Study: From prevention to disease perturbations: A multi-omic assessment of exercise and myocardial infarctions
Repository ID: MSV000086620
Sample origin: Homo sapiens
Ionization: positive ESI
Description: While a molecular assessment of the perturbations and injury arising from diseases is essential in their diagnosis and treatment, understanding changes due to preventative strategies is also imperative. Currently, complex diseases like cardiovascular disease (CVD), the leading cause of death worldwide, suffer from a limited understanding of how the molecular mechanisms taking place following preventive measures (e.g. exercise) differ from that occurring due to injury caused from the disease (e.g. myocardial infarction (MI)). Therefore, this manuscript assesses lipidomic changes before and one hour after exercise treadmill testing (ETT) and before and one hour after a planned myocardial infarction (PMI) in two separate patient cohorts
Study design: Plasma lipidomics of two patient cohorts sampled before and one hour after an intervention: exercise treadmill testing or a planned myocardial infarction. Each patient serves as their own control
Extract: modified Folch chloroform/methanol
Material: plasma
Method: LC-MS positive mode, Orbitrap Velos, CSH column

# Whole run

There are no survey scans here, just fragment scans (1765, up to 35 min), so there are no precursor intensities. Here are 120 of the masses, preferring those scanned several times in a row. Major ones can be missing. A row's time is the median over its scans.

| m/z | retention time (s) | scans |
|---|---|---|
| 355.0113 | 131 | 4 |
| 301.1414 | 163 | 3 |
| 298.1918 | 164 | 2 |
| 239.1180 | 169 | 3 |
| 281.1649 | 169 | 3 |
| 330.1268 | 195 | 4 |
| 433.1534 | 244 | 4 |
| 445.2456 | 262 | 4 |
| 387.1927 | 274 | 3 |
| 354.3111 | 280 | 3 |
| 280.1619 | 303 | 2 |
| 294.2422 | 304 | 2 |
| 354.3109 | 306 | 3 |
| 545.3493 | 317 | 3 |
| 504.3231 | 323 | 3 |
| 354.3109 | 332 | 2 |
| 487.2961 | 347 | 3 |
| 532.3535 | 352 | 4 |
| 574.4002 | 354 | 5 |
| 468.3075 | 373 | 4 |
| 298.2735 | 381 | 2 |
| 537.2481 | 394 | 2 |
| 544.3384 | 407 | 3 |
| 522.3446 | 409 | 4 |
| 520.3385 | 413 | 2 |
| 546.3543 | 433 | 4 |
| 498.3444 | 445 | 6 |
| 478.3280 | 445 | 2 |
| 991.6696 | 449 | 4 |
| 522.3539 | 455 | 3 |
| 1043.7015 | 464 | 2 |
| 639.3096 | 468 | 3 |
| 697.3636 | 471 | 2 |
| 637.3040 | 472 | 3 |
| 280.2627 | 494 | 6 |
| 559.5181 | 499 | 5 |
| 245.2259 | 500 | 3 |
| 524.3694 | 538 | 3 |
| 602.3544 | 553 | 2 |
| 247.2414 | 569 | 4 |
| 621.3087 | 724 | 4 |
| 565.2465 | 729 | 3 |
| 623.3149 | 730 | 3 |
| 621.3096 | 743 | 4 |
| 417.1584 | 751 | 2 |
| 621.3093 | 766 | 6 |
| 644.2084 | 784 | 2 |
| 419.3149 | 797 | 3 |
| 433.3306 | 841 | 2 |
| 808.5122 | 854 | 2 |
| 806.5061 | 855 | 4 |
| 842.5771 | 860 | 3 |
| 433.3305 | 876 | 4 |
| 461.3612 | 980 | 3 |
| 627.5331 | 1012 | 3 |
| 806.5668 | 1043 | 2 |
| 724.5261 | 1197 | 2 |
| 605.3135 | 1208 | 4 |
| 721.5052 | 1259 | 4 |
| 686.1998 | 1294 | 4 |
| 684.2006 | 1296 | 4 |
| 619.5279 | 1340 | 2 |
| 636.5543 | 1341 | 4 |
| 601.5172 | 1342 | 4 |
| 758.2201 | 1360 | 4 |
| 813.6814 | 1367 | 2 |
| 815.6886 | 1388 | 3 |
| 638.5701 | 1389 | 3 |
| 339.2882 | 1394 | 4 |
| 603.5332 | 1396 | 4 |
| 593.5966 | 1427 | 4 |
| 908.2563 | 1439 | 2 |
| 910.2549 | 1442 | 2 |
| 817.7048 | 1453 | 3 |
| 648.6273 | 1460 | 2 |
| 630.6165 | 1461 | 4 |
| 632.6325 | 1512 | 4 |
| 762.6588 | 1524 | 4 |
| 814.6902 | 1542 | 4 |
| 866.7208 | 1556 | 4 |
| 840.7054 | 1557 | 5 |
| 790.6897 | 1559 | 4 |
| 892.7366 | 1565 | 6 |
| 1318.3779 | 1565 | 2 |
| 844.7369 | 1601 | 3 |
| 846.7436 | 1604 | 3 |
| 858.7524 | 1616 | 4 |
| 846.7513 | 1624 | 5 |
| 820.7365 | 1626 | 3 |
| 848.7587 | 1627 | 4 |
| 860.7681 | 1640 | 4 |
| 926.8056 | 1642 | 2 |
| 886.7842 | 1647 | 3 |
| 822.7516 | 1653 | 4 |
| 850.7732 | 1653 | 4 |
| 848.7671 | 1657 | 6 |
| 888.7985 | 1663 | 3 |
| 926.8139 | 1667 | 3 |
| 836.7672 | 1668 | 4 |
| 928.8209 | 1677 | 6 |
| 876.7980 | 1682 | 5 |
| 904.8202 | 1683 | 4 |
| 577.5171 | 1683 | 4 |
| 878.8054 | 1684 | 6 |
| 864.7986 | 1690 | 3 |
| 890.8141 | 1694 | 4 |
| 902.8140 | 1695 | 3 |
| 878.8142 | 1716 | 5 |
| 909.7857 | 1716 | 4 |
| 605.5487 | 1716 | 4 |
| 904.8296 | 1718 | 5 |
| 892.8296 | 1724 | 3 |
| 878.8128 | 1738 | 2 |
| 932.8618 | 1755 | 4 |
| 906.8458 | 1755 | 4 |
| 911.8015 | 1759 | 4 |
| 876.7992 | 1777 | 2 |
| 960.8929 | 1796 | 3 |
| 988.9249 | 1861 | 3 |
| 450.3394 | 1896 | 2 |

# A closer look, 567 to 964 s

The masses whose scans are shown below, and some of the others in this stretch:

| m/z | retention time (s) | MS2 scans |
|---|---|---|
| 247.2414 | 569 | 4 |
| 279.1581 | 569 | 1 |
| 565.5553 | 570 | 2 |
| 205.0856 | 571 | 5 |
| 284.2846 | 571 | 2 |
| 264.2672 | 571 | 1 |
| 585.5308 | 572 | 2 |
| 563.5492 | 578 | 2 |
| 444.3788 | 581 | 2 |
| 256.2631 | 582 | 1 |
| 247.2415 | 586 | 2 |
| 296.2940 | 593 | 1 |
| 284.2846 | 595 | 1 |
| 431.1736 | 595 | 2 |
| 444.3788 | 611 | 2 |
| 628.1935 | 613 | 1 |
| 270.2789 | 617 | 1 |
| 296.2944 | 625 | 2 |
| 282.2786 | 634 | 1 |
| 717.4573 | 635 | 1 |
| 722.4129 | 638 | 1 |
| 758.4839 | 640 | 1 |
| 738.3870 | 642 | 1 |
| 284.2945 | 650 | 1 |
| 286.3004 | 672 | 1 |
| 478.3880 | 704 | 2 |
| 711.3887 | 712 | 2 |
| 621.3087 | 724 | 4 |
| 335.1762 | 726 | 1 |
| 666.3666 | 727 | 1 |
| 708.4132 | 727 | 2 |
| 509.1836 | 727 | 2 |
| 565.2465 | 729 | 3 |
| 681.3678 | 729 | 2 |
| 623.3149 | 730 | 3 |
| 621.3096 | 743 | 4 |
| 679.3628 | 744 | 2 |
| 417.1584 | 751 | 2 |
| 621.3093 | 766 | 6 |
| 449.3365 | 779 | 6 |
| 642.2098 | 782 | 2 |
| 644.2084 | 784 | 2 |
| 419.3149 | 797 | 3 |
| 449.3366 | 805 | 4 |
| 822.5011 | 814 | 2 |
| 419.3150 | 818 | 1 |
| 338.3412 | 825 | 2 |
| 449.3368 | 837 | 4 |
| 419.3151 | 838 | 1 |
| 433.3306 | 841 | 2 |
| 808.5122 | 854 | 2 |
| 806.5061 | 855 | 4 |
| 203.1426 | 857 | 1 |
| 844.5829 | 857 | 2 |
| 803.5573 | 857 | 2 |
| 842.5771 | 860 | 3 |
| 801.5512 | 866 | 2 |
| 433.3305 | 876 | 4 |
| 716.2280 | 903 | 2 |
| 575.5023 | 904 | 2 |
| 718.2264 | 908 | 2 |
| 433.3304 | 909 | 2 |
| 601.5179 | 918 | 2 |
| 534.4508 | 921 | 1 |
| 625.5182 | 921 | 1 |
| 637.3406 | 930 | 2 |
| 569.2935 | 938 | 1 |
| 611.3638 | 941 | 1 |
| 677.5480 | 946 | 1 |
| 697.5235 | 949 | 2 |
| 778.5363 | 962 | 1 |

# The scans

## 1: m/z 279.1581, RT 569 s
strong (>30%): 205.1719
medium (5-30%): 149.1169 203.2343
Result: Best ion formula, uncertain: C16H23O4+. Much of the strong signal is not assigned to this ion.

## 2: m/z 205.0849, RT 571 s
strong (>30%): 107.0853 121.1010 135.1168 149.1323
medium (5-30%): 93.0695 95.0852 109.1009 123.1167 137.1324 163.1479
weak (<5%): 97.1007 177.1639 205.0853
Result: Assigned ions: 121.1010 C9H13+, 107.0853 C8H11+. Ion formula C12H13O3+; adduct and structure open.

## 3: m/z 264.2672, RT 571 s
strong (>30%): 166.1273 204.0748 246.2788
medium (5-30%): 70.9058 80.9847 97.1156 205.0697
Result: Best ion formula, uncertain: C18H34N+. This scan alone may not settle the call. Much of the strong signal is not assigned to this ion.

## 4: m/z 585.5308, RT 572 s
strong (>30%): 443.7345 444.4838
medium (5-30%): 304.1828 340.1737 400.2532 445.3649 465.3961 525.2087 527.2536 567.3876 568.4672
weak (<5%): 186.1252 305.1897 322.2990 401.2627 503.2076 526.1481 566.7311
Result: Ion formula C36H70N2NaO2+; adduct and structure open. This ion alone may not settle the call.

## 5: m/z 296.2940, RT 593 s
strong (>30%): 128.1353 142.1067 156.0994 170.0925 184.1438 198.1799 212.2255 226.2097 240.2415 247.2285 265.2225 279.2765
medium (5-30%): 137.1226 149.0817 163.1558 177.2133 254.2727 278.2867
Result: Best ion formula, uncertain: C19H38NO+. Much of the strong signal is not assigned to this ion.

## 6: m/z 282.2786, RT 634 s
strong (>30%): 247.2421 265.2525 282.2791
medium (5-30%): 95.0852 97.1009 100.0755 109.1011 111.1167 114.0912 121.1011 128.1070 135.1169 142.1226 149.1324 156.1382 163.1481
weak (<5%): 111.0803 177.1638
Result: Fragments: 265.2525 C18H33O+, 247.2421 C18H31+, 149.1324 C11H17+, 135.1169 C10H15+, 114.0912 C6H12NO+, 97.1009 C7H13+. Tentatively the lipid FA 18:1 amide (C18H35NO, [M+H]+). Estimated probability 0.61.

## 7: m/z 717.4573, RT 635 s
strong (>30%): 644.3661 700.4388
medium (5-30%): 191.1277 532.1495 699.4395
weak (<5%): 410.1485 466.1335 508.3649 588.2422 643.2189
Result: Best ion formula, uncertain: C42H61N4O6+. This scan alone may not settle the call.

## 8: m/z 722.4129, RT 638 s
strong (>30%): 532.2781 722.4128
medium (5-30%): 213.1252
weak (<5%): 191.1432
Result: Peaks explained: 213.1252 C13H18NaO+, 191.1432 C13H19O+. [M+Na]+ of C42H57N3O6; best candidate, uncertain: Antioxidant TH-1790, Cc1cc(C(C)(C)C)c(O)c(C)c1Cn1c(=O)n(Cc2c(C)cc(C(C)(C)C)c(O)c2C)c(=O)n(Cc2c(C)cc(C(C)(C)C)c(O)c2C)c1=O. Estimated probability 0.57. Likely class: Benzene and substituted derivatives.
Possible structures for C42H57N3O6 [M+Na]+ (probability): Antioxidant TH-1790, Cc1cc(C(C)(C)C)c(O)c(C)c1Cn1c(=O)n(Cc2c(C)cc(C(C)(C)C)c(O)c2C)c(=O)n(Cc2c(C)cc(C(C)(C)C)c(O)c2C)c1=O, p=0.57 | CCc1cc(Cn2c(=O)n(Cc3cc(CC)c(O)c(C(C)(C)C)c3)c(=O)n(Cc3cc(CC)c(O)c(C(C)(C)C)c3)c2=O)cc(C(C)(C)C)c1O, p=0.04 | CC(C)c1cc(Cn2c(=O)n(Cc3cc(C(C)C)c(O)c(C(C)C)c3)c(=O)n(Cc3cc(C(C)C)c(O)c(C(C)C)c3)c2=O)cc(C(C)C)c1O, p=0.04 | not listed, p=0.35

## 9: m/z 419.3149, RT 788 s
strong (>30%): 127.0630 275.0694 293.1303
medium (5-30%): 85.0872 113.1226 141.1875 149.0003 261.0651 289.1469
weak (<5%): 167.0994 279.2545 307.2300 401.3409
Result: Best ion formula, uncertain: C26H43O4+. This scan alone may not settle the call. Much of the strong signal is not assigned to this ion.

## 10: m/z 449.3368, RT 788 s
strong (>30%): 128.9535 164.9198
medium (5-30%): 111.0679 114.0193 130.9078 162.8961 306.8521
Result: Ion formula C26H45N2O4+; adduct and structure open. This scan alone may not settle the call.

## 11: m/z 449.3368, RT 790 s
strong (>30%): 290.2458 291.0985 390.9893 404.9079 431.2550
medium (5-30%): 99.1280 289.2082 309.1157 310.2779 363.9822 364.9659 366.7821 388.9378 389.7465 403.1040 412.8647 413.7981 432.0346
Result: Best ion formula, uncertain: C26H45N2O4+. This scan alone may not settle the call. Much of the strong signal is not assigned to this ion.

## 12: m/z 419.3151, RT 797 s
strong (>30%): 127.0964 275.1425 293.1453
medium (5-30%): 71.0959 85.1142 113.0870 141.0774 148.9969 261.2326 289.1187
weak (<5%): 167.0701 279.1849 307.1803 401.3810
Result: Best ion formula, uncertain: C26H43O4+. This scan alone may not settle the call. Much of the strong signal is not assigned to this ion.

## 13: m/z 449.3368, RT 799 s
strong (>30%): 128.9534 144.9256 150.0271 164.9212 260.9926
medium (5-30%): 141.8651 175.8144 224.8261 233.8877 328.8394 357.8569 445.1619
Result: Best ion formula, uncertain: C26H45N2O4+. This scan alone may not settle the call.

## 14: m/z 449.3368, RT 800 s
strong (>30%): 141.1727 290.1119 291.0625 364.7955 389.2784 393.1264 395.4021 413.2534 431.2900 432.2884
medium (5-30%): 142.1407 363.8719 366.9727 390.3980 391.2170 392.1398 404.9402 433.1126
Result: Best ion formula, uncertain: C26H45N2O4+. This scan alone may not settle the call. Much of the strong signal is not assigned to this ion.

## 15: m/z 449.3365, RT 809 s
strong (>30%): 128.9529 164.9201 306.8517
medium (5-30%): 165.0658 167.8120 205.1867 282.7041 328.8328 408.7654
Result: Best ion formula, uncertain: C26H45N2O4+. This scan alone may not settle the call.

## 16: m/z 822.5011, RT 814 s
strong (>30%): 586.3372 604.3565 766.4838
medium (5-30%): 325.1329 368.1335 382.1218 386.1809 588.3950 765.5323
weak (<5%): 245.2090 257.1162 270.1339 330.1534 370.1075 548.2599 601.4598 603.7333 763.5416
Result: Ion C48H69N3NaO7+, likely [M+Na]+ of C48H69N3O7; structure open. This scan alone may not settle the call. Estimated probability 0.83.
Possible structures for C48H69N3O7 [M+Na]+ (probability): CC(C)(C)c1cc(Cn2c(=O)n(Cc3cc(C(C)(C)C)c(O)c(C(C)(C)C)c3)c(=O)n(Cc3cc(C(C)(C)C)c(O)c(C(C)(C)CO)c3)c2=O)cc(C(C)(C)C)c1O (in silico), p=0.05 | CC(C)(C)c1cc(Cn2c(=O)n(Cc3cc(C(C)(C)C)c(O)c(C(C)(C)C)c3)c(=O)n(C(O)c3cc(C(C)(C)C)c(O)c(C(C)(C)C)c3)c2=O)cc(C(C)(C)C)c1O (in silico), p=0.03 | CC(C)(C)c1cc(Cn2c(=O)n(Cc3cc(C(C)(C)C)c(O)c(C(C)(C)C)c3)c(=O)n(Cc3cc(C(C)(C)C)c(O)c(C(C)(C)C)c3O)c2=O)cc(C(C)(C)C)c1O (in silico), p=0.03 | not listed, p=0.89

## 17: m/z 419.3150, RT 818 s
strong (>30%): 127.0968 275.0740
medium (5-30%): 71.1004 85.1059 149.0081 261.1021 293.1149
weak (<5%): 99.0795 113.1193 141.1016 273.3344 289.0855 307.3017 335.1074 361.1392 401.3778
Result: Ion formula C26H43O4+; adduct and structure open. This scan alone may not settle the call. Much of the strong signal is not assigned to this ion.

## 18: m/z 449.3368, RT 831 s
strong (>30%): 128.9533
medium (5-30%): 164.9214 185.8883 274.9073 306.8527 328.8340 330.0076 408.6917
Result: Best ion formula, uncertain: C26H45N2O4+. This scan alone may not settle the call.

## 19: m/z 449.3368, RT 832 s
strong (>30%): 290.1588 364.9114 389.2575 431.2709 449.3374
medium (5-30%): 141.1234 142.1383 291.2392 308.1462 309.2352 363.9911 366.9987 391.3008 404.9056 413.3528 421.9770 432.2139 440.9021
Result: Best ion formula, uncertain: C26H45N2O4+. This scan alone may not settle the call. Much of the strong signal is not assigned to this ion.

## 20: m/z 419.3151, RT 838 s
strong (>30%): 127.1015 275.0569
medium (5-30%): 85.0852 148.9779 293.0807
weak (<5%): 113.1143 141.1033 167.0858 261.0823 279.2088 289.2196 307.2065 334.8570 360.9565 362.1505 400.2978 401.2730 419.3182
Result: Ion formula C26H43O4+; adduct and structure open. This scan alone may not settle the call. Much of the strong signal is not assigned to this ion.

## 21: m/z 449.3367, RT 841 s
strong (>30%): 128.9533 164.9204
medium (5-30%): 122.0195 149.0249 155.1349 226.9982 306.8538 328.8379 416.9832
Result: Best ion formula, uncertain: C26H45N2O4+. This scan alone may not settle the call.

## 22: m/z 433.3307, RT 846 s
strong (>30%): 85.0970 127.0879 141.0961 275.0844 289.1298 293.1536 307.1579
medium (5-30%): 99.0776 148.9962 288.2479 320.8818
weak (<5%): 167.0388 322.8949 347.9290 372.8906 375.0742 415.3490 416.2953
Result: Best ion formula, uncertain: C27H45O4+. This scan alone may not settle the call. Much of the strong signal is not assigned to this ion.

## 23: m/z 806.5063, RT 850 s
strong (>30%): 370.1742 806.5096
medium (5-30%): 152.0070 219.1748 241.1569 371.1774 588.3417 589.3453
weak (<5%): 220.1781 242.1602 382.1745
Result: Fragments: 370.1742 C18H25N3NaO4+, 219.1748 C15H23O+, 152.0070 C3H3N3NaO3+. [M+Na]+ of C48H69N3O6; a weak lead is CC(C)Cc1cc(Cn2c(=O)n(Cc3cc(CC(C)C)c(O)c(C(C)(C)C)c3)c(=O)n(Cc3cc(CC(C)C)c(O)c(C(C)(C)C)c3)c2=O)cc(C(C)(C)C)c1O or something close to it. Estimated probability 0.50. Likely class: Benzene and substituted derivatives.

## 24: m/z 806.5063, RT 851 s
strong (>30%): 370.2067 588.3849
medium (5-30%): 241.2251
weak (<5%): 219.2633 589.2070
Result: Ion C48H69N3NaO6+, likely [M+Na]+ of C48H69N3O6; structure open. Estimated probability 0.75. Likely class: Benzene and substituted derivatives. This scan alone may not settle the call.

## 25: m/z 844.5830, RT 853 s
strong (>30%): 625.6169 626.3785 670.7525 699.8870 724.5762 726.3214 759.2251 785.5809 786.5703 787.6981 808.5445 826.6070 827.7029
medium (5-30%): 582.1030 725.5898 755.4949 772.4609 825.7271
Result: Best ion formula, uncertain: C49H83NO8P+. This scan alone may not settle the call.

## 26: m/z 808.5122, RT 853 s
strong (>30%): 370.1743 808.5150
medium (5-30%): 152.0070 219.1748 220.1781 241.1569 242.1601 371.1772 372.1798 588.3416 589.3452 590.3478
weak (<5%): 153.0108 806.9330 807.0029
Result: Best ion formula, uncertain: C48H69N3NaO6+. What was isolated is the M+2 isotope of that ion. Estimated probability 0.57.

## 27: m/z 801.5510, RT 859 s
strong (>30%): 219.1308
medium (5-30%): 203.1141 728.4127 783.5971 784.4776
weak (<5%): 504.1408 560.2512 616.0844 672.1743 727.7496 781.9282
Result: Best ion formula, uncertain: C48H73N4O6+. This scan alone may not settle the call. Much of the strong signal is not assigned to this ion.

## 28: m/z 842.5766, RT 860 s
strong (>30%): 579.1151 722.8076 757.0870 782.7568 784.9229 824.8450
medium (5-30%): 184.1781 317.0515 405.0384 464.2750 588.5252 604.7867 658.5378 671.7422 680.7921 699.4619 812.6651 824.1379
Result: Best ion formula, uncertain: C50H76N5O6+. This ion alone may not settle the call. Much of the strong signal is not assigned to this ion.

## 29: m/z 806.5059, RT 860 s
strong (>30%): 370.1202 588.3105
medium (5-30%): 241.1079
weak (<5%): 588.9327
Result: Best ion formula, uncertain: C48H69N3NaO6+. This scan alone may not settle the call.

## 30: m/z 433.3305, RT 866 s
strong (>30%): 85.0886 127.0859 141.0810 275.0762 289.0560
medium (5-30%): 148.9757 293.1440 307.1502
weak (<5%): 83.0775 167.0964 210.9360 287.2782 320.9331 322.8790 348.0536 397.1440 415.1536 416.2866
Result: Best ion formula, uncertain: C27H45O4+. This scan alone may not settle the call. Much of the strong signal is not assigned to this ion.

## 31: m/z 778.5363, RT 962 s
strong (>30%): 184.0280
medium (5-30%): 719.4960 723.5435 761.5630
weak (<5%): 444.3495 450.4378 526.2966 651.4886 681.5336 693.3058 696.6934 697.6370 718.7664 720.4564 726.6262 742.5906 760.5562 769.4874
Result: Best ion formula, uncertain: C44H77NO8P+. Estimated probability 0.76. Likely class: Glycerophospholipids.

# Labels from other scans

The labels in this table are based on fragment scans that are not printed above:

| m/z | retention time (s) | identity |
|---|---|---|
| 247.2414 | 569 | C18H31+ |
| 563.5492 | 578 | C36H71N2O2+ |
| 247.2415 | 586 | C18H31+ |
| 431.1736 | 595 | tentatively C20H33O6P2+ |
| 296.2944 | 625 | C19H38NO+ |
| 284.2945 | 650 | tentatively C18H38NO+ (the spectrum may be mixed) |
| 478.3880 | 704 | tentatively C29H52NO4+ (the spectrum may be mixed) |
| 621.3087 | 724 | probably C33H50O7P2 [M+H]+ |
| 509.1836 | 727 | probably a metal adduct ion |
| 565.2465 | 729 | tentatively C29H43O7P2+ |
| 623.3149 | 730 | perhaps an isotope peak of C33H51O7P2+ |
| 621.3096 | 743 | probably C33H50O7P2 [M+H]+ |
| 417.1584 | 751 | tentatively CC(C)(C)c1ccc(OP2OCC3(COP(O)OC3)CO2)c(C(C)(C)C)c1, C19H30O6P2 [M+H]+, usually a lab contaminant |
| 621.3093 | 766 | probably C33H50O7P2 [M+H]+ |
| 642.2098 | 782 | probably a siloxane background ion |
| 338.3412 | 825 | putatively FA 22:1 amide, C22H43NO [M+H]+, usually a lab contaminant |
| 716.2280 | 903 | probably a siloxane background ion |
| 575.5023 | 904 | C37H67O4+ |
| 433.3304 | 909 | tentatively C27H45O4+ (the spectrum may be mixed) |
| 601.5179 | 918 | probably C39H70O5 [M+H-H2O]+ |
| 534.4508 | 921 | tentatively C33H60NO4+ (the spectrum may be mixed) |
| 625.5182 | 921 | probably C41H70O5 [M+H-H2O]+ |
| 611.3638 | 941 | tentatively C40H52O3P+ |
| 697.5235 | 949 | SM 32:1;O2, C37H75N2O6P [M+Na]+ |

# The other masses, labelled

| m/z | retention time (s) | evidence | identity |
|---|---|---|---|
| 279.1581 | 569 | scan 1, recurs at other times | tentatively C16H23O4+ (the spectrum may be mixed) (perhaps background, or a peak's tail) |
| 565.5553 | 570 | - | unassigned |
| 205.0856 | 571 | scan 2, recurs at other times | probably C12H13O3+ (perhaps background, or a peak's tail) |
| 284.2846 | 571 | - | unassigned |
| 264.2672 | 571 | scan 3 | tentatively C18H34N+ (the spectrum may be mixed) |
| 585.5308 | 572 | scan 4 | probably C36H70N2NaO2+ |
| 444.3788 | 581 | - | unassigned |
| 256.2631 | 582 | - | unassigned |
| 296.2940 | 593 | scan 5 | tentatively C19H38NO+ (the spectrum may be mixed) |
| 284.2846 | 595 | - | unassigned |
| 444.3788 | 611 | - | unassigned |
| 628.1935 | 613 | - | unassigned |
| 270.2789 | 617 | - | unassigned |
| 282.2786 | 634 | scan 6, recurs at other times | tentatively FA 18:1 amide, C18H35NO [M+H]+, usually a lab contaminant (perhaps background, or a peak's tail) |
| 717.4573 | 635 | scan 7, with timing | probably [M+NH4]+ of the molecule that gives 722.4129 (tentatively Antioxidant TH-1790), usually a lab contaminant |
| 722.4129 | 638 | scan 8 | tentatively Antioxidant TH-1790, C42H57N3O6 [M+Na]+, usually a lab contaminant |
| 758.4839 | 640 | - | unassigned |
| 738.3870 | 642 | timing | probably [M+K]+ of the molecule that gives 722.4129 (tentatively Antioxidant TH-1790), usually a lab contaminant |
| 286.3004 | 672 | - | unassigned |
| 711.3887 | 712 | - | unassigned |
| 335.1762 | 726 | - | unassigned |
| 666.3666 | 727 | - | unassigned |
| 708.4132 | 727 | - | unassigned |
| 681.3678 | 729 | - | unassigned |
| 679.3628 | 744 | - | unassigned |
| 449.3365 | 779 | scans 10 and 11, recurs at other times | probably C26H45N2O4+ (perhaps background, or a peak's tail) |
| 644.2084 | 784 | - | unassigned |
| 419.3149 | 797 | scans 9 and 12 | tentatively C26H43O4+ (the spectrum may be mixed) |
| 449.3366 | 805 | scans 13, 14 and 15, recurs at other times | tentatively C26H45N2O4+ (perhaps background, or a peak's tail) |
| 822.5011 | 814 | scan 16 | probably C48H69N3O7 [M+Na]+ |
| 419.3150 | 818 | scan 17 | probably C26H43O4+ (the spectrum may be mixed) |
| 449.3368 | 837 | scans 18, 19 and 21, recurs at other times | tentatively C26H45N2O4+ (perhaps background, or a peak's tail) |
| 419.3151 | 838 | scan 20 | probably C26H43O4+ (the spectrum may be mixed) |
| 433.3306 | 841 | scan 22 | tentatively C27H45O4+ (the spectrum may be mixed) |
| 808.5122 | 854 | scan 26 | perhaps an isotope peak of C48H69N3NaO6+ |
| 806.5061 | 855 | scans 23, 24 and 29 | tentatively CC(C)Cc1cc(Cn2c(=O)n(Cc3cc(CC(C)C)c(O)c(C(C)(C)C)c3)c(=O)n(Cc3cc(CC(C)C)c(O)c(C(C)(C)C)c3)c2=O)cc(C(C)(C)C)c1O or an isomer, C48H69N3O6 [M+Na]+, usually a lab contaminant |
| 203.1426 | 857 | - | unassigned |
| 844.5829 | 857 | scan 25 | tentatively C49H83NO8P+ |
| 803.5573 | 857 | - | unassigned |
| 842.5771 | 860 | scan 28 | tentatively C50H76N5O6+ (the spectrum may be mixed) |
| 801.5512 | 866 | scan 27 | tentatively C48H73N4O6+ (the spectrum may be mixed) |
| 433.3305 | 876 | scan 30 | tentatively C27H45O4+ (the spectrum may be mixed) |
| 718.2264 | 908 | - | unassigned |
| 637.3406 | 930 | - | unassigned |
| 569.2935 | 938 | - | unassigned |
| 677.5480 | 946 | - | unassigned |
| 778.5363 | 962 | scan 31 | tentatively C44H77NO8P+ |

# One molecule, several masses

- At 638 s, 3 masses probably come from one molecule, tentatively Antioxidant TH-1790 (C42H57N3O6), usually a lab contaminant: 722.4129 [M+Na]+, 717.4573 [M+NH4]+ and 738.3870 [M+K]+.